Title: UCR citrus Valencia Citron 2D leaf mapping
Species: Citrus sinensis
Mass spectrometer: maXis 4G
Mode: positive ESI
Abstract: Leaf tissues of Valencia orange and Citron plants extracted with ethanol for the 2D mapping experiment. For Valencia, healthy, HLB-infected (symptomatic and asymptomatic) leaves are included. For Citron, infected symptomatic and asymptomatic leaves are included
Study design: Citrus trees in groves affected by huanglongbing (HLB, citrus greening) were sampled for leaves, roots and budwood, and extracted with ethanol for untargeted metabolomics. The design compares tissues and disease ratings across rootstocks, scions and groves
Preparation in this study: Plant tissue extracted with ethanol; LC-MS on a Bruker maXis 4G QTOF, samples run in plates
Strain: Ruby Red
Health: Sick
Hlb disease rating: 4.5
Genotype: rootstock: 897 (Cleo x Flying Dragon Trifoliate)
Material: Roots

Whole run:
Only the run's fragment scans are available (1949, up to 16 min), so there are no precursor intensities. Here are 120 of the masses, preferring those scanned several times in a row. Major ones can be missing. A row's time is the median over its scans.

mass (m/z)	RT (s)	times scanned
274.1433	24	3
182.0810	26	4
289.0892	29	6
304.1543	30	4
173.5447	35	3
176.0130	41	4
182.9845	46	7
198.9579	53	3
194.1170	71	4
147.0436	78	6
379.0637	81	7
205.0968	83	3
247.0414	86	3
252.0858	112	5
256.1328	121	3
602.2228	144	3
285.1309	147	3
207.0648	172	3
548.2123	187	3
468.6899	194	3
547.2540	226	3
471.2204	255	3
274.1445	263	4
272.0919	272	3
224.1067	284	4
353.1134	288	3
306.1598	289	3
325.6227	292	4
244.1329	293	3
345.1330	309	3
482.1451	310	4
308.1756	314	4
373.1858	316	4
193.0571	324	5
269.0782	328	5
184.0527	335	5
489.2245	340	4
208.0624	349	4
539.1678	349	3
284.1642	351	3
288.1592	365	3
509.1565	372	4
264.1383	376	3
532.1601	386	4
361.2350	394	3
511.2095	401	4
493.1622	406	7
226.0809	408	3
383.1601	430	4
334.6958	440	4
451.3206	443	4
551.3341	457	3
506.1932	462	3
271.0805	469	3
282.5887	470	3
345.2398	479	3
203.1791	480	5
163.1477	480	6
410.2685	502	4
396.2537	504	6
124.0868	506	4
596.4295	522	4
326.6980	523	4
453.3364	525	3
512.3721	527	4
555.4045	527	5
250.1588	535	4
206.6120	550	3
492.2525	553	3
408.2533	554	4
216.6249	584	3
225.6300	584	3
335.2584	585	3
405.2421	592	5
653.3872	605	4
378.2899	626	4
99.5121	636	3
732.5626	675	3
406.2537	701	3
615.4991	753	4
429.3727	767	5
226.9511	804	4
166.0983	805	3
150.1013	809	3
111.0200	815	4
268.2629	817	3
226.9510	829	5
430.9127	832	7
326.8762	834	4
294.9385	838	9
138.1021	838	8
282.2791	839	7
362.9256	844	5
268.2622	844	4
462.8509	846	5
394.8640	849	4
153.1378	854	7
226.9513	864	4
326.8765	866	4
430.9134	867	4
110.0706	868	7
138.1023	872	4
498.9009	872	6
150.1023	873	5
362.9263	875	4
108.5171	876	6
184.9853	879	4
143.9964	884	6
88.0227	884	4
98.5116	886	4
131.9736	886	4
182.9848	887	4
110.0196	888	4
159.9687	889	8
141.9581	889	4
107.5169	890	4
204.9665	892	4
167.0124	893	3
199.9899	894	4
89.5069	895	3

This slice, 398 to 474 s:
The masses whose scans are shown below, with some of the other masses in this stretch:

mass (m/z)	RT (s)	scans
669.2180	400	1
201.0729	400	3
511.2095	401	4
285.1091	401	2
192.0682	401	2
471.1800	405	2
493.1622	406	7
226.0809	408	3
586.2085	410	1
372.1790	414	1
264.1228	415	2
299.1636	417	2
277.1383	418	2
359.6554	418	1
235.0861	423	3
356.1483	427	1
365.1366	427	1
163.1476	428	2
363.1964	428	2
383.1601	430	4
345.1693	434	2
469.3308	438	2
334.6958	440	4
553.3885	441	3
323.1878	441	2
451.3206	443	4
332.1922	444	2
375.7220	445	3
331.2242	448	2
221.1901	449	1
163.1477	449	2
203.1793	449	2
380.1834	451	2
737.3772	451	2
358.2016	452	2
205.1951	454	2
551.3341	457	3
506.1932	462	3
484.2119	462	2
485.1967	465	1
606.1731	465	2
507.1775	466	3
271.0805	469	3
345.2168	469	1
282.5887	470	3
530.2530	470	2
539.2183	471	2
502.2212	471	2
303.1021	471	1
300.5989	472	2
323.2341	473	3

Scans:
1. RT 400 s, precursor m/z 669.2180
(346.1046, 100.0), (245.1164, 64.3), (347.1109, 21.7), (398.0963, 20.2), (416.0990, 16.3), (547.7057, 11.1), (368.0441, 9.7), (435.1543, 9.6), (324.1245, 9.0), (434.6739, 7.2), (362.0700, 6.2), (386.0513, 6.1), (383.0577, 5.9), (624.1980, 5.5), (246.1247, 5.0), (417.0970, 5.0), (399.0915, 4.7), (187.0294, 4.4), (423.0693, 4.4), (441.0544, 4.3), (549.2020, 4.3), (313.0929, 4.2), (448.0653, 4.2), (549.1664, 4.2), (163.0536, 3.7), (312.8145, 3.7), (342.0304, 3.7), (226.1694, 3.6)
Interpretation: Best ion formula, uncertain: C38H34N2NaO8+. This scan alone may not settle the call.
Assigned peaks: 624.1980 C37H31NNaO7+ (loss of CH3NO) | 441.0544 C23H14NaO8+ | 324.1245 C19H18NO4+ | 246.1247 C16H17NNa+

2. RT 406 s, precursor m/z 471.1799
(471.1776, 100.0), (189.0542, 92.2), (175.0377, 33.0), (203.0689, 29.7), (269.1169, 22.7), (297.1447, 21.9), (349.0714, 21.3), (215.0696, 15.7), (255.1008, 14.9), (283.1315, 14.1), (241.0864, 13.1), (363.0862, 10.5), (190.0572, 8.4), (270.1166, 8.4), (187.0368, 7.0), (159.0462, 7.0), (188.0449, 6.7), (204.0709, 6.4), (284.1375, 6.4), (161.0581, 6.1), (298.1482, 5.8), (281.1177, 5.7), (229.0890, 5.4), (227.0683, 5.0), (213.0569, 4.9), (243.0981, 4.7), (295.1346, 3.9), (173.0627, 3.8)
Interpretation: Ion C29H27O6+, likely [M+H]+ of C29H26O6; structure open.
Assigned peaks: 471.1776 C29H27O6+ precursor | 363.0862 C21H15O6+ (loss of C8H12) | 349.0714 C20H13O6+ (loss of C9H14) | 295.1346 C19H19O3+ (loss of C10H8O3) | 283.1315 C18H19O3+ (loss of C11H8O3) | 281.1177 C18H17O3+ (loss of C11H10O3) | 269.1169 C17H17O3+ | 255.1008 C16H15O3+ | 241.0864 C15H13O3+ | 227.0683 C14H11O3+ | 215.0696 C13H11O3+ | 203.0689 C12H11O3+ | 189.0542 C11H9O3+ | 175.0377 C10H7O3+ | 161.0581 C10H9O2+

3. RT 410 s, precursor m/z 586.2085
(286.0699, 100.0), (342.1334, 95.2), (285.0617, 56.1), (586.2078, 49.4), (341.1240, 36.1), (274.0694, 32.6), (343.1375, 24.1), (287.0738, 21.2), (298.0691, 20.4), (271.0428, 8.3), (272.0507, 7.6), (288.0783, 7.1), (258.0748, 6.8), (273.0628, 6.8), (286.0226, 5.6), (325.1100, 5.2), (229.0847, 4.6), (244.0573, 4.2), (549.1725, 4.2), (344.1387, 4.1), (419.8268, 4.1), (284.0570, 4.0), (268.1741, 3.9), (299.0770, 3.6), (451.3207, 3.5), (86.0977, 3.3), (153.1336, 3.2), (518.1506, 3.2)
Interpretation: Ion C33H32NO9+, likely [M+H]+ of C33H31NO9; structure open. Class: Quinolines and derivatives.
Assigned peaks: 586.2078 C33H32NO9+ precursor | 342.1334 C19H20NO5+ | 341.1240 C16H21O8+ | 298.0691 C16H12NO5+ | 286.0699 C15H12NO5+ | 285.0617 C12H13O8+ | 284.0570 C15H10NO5+ | 274.0694 C14H12NO5+ | 271.0428 C11H11O8+ | 258.0748 C14H12NO4+ | 229.0847 C14H13O3+

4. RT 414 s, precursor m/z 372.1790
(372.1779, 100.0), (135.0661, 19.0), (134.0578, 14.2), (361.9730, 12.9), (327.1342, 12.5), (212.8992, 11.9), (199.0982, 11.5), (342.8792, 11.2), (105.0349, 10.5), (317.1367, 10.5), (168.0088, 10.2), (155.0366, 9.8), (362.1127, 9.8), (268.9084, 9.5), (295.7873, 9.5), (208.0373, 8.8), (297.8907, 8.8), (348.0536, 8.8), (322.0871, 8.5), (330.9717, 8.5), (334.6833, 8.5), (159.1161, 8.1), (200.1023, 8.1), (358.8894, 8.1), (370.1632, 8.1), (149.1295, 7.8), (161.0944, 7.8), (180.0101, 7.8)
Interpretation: Best ion formula, uncertain: C21H26NO5+. This scan alone may not settle the call.

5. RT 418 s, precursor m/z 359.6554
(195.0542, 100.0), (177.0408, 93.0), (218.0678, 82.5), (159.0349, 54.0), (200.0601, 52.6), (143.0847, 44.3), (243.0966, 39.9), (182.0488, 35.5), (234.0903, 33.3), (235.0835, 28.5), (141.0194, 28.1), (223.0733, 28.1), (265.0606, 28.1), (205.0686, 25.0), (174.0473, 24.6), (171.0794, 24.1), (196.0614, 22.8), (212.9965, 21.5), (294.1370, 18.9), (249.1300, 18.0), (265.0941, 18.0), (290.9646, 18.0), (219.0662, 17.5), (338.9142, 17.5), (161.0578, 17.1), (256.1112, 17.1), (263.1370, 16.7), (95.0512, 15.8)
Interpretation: Unassigned.

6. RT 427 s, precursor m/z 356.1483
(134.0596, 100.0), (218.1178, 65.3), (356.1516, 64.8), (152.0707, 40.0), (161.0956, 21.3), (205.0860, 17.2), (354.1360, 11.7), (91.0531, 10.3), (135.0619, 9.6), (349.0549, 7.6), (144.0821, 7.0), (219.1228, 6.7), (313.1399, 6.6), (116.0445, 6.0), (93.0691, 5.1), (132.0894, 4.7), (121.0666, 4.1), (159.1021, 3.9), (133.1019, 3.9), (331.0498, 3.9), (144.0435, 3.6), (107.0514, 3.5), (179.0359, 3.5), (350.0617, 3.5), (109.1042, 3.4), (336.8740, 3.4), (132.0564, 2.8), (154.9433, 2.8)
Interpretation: Ion C20H22NO5+, likely [M+H]+ of C20H21NO5; structure open.
Assigned peaks: 356.1516 C20H22NO5+ precursor | 218.1178 C13H16NO2+ (loss of C7H6O3) | 205.0860 C12H13O3+ (loss of C8H9NO2) | 161.0956 C11H13O+ (loss of C9H9NO4) | 152.0707 C8H10NO2+ | 144.0821 C10H10N+ | 134.0596 C8H8NO+ | 93.0691 C7H9+ | 91.0531 C7H7+

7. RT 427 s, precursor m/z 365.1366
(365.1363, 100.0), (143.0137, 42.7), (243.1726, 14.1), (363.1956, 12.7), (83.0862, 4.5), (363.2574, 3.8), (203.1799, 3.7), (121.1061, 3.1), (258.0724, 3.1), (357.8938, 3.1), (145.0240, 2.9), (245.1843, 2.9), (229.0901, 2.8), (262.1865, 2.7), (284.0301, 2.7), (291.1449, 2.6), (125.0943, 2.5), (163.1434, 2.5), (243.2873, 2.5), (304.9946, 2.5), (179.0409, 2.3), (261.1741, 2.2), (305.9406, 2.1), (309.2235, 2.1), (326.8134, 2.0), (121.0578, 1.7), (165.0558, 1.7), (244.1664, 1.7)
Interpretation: Ion formula C20H22NaO5+; adduct and structure open. This ion alone may not settle the call.
Assigned peaks: 365.1363 C20H22NaO5+ precursor | 165.0558 C9H9O3+ | 125.0943 C6H14NaO+ | 83.0862 C6H11+

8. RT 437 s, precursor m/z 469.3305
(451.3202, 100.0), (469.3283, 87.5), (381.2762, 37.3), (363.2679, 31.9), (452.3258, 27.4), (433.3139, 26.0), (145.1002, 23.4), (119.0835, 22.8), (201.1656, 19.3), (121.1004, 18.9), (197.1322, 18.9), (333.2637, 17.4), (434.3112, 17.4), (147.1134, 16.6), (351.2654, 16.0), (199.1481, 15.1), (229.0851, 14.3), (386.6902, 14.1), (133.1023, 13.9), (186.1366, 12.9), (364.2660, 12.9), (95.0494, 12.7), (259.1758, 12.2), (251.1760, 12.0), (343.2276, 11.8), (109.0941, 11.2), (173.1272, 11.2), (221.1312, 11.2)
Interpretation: Ion formula C30H45O4+; adduct and structure open.
Assigned peaks: 469.3283 C30H45O4+ precursor | 451.3202 C30H43O3+ (loss of H2O) | 381.2762 C26H37O2+ (loss of C4H8O2) | 363.2679 C26H35O+ (loss of C4H10O3) | 351.2654 C25H35O+ (loss of C5H10O3) | 343.2276 C22H31O3+ (loss of C8H14O) | 229.0851 C14H13O3+ | 221.1312 C17H17+ | 199.1481 C15H19+ | 197.1322 C15H17+ | 145.1002 C11H13+ | 133.1023 C10H13+ | 121.1004 C9H13+ | 95.0494 C6H7O+

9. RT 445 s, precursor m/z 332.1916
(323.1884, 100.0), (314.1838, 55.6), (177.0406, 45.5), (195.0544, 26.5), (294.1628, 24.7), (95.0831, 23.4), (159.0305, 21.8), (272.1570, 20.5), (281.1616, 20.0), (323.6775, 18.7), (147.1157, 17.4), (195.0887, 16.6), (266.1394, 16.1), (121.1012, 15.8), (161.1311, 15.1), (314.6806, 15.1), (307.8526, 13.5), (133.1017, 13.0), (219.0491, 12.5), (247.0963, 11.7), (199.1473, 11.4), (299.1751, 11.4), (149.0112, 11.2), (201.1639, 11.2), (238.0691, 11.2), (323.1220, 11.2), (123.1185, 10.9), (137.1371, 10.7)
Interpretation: Low-mass fragments fit 133.1017 C10H13+, 121.1012 C9H13+.

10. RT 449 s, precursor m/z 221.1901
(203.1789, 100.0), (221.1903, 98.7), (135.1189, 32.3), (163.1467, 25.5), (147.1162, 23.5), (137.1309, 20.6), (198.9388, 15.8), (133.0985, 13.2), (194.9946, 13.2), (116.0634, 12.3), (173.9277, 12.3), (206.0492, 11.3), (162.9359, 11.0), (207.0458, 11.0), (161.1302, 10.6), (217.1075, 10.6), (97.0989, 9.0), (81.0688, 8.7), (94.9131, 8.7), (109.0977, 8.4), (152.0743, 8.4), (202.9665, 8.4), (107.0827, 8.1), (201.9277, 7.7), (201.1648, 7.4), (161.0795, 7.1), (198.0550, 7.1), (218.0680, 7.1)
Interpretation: Ion formula C15H25O+; adduct and structure open.
Assigned peaks: 221.1903 C15H25O+ precursor | 203.1789 C15H23+ (loss of H2O) | 163.1467 C12H19+ (loss of C3H6O) | 147.1162 C11H15+ (loss of C4H10O) | 137.1309 C10H17+ (loss of C5H8O) | 81.0688 C6H9+ (loss of C9H16O)

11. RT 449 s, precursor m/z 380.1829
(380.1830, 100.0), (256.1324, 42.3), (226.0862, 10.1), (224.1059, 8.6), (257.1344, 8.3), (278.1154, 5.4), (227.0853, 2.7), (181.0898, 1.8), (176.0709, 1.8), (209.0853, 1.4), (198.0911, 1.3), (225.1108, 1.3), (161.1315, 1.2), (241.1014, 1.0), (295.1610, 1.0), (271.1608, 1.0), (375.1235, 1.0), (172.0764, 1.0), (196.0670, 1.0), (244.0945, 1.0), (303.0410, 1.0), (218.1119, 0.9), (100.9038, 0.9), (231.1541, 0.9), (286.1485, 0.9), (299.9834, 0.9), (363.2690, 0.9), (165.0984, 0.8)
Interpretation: Ion C21H27NNaO4+, likely [M+Na]+ of C21H27NO4; structure open. Class: Quinolines and derivatives.
Assigned peaks: 380.1830 C21H27NNaO4+ precursor | 227.0853 C18H11+ | 226.0862 C14H12NO2+ (loss of C7H15NaO2) | 176.0709 C10H10NO2+

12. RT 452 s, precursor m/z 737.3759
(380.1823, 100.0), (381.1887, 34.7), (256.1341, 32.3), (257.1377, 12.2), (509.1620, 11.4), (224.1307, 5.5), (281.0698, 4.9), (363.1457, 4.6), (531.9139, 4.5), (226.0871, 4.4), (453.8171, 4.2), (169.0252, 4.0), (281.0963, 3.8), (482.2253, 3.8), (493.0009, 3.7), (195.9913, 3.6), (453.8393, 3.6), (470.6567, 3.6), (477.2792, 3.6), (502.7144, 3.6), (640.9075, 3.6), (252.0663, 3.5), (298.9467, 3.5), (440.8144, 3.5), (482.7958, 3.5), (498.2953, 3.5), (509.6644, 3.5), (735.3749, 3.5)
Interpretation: Comes out with scan 11, and together they fit one molecule, C21H27NO4, as [M+Na]+ there and [2M+Na]+ here. So this ion is probably C42H54N2NaO8+.
Assigned peaks: 256.1341 C16H18NO2+ | 226.0871 C14H12NO2+

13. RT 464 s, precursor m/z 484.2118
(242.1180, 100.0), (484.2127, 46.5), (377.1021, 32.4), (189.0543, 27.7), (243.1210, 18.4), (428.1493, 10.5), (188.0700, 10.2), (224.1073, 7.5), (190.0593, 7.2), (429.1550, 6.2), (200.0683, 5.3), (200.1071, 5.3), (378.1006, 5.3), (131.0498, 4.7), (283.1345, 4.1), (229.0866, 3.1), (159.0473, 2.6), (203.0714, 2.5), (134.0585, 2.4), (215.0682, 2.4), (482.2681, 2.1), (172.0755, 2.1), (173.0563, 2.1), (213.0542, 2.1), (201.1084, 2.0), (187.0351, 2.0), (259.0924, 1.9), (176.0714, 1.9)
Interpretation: Best ion formula, uncertain: C30H30NO5+.
Assigned peaks: 484.2127 C30H30NO5+ precursor | 428.1493 C26H22NO5+ (loss of C4H8) | 283.1345 C18H19O3+ | 242.1180 C15H16NO2+ | 224.1073 C15H14NO+ | 200.1071 C13H14NO+ | 189.0543 C11H9O3+ | 188.0700 C11H10NO2+ | 131.0498 C9H7O+

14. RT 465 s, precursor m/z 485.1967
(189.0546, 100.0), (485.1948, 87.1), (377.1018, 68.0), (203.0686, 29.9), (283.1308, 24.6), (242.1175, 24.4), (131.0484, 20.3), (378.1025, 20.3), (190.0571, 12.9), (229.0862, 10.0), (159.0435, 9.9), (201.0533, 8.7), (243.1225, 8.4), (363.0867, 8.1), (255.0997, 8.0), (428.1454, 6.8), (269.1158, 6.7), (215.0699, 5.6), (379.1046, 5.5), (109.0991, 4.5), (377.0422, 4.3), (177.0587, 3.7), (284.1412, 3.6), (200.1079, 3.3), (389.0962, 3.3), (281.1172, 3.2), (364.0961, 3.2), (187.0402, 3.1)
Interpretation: Best ion formula, uncertain: C30H29O6+. Class: Coumarins and derivatives.
Assigned peaks: 485.1948 C30H29O6+ precursor | 377.1018 C22H17O6+ (loss of C8H12) | 363.0867 C21H15O6+ (loss of C9H14) | 283.1308 C18H19O3+ | 269.1158 C17H17O3+ | 255.0997 C16H15O3+ | 229.0862 C14H13O3+ | 215.0699 C13H11O3+ | 203.0686 C12H11O3+ | 201.0533 C12H9O3+ | 189.0546 C11H9O3+ | 159.0435 C10H7O2+ | 131.0484 C9H7O+

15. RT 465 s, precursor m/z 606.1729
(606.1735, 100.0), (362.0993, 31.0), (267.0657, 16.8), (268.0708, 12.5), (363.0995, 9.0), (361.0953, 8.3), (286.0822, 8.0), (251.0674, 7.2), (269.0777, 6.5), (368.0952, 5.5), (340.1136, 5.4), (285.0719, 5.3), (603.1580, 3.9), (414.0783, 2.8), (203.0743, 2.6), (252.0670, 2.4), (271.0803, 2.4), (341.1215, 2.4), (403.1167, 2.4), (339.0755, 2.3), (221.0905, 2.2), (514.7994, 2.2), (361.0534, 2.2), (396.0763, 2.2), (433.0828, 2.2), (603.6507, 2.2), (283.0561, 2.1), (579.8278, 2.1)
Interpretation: [M+Na]+ of C33H29NO9; a weak lead is Cn1c2c(OC3c4c(ccc5ccc(=O)oc45)OC(C)(C)C3O)c(O)ccc2c(=O)c2c(O)cc3c(c21)C=CC(C)(C)O3 or something close to it. Class: Quinolines and derivatives.
Ranked candidates for C33H29NO9 [M+Na]+: Cn1c2c(OC3c4c(ccc5ccc(=O)oc45)OC(C)(C)C3O)c(O)ccc2c(=O)c2c(O)cc3c(c21)C=CC(C)(C)O3, p=0.18 | none of these, p=0.82
Assigned peaks: 606.1735 C33H29NNaO9+ precursor | 286.0822 C17H13NNaO2+ | 269.0777 C14H14NaO4+ | 267.0657 C16H11O4+ | 251.0674 C14H12NaO3+

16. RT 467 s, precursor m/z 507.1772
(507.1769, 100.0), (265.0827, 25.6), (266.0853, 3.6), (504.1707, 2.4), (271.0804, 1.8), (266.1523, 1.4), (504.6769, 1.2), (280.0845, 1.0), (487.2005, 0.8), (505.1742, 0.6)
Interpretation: Best ion formula, uncertain: C30H28NaO6+. This scan alone may not settle the call.
Assigned peaks: 265.0827 C15H14NaO3+

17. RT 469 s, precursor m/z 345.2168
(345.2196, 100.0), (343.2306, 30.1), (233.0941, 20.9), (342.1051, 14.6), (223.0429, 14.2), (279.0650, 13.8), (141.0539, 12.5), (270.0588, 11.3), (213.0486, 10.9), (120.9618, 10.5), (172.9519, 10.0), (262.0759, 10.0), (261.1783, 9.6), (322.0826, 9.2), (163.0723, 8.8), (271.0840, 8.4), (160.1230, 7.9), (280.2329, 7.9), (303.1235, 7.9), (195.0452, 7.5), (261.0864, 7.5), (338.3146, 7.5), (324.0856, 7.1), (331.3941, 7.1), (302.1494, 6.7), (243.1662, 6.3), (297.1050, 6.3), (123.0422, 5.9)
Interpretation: Best ion formula, uncertain: C16H35NaO4P+. This scan alone may not settle the call. Some main peaks are unassigned, so the spectrum may be mixed.

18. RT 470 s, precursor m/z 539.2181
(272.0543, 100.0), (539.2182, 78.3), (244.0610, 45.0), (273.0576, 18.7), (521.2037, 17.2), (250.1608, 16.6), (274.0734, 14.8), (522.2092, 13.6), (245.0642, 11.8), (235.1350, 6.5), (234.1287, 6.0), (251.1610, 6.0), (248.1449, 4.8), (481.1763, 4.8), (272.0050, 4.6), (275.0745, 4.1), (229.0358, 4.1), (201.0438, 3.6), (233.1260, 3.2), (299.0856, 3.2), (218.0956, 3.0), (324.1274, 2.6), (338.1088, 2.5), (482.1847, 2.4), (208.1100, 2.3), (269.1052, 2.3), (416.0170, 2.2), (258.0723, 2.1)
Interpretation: Mass differences fit H2O to 521.2037. Candidate ion formulas, none certain: C24H35N4O8S+ 0.14.

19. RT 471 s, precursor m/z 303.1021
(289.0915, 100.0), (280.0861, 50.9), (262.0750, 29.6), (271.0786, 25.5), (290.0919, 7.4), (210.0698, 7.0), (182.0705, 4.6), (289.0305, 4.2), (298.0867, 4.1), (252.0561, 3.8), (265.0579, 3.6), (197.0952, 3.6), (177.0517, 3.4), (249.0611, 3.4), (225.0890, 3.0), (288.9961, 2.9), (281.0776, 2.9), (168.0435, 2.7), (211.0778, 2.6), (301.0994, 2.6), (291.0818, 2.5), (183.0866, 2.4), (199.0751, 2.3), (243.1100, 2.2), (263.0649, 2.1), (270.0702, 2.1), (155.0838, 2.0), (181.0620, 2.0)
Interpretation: Reads as metal adduct ion.

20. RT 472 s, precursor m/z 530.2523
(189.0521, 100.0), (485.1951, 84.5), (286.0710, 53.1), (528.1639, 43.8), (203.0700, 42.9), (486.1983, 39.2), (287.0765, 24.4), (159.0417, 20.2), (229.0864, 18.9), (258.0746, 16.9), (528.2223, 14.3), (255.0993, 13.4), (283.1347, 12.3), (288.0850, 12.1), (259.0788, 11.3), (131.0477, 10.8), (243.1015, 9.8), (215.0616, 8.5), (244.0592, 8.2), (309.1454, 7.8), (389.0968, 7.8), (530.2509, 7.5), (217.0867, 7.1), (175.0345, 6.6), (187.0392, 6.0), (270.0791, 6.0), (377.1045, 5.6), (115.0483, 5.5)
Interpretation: Mass differences fit C2H7N to 485.1951. Candidate ion formulas, none certain: C25H41NO9P+ 0.11.

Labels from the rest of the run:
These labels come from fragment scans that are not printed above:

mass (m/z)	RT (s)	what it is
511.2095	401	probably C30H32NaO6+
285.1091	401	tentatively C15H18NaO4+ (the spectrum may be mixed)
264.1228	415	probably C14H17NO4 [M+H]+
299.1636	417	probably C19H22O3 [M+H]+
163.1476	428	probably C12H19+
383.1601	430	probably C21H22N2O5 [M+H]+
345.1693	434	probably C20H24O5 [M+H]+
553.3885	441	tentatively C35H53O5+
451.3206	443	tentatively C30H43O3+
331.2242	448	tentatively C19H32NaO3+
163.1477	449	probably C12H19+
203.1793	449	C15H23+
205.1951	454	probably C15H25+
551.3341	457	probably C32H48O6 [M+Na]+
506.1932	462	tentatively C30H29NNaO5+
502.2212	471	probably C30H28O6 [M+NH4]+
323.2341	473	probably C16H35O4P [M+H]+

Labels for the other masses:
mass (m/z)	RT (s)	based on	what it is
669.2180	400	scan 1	tentatively C38H34N2NaO8+
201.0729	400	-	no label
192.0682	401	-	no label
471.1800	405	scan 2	probably C29H26O6 [M+H]+
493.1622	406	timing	probably [M+Na]+ of the molecule that gives 471.1800 (C29H26O6)
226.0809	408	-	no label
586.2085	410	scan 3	probably C33H31NO9 [M+H]+
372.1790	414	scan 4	tentatively C21H26NO5+
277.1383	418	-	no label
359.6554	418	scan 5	no label
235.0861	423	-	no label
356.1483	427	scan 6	probably C20H21NO5 [M+H]+
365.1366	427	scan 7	probably C20H22NaO5+
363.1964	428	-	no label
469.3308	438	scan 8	C30H45O4+
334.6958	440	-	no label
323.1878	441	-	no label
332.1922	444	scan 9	no label
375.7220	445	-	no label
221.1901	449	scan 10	C15H25O+
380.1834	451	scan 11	probably C21H27NO4 [M+Na]+
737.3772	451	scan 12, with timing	probably [2M+Na]+ of the molecule that gives 380.1834 (C21H27NO4)
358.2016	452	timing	probably [M+H]+ of the molecule that gives 380.1834 (C21H27NO4)
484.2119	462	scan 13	tentatively C30H30NO5+
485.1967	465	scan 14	tentatively C30H29O6+
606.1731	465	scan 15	tentatively Cn1c2c(OC3c4c(ccc5ccc(=O)oc45)OC(C)(C)C3O)c(O)ccc2c(=O)c2c(O)cc3c(c21)C=CC(C)(C)O3 or an isomer, C33H29NO9 [M+Na]+
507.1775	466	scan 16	tentatively C30H28NaO6+
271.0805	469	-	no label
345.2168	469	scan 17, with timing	probably [M+Na]+ of the molecule that gives 323.2341 (C16H35O4P)
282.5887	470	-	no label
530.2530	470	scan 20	no label
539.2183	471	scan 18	no label
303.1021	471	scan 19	probably a metal adduct ion
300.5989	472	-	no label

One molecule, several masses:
- At 405 s, 2 masses probably come from one molecule, C29H26O6: 471.1800 [M+H]+ and 493.1622 [M+Na]+.
- At 451 s, 3 masses probably come from one molecule, C21H27NO4: 380.1834 [M+Na]+, 358.2016 [M+H]+ and 737.3772 [2M+Na]+.
- At 473 s, 2 masses probably come from one molecule, C16H35O4P: 323.2341 [M+H]+ and 345.2168 [M+Na]+.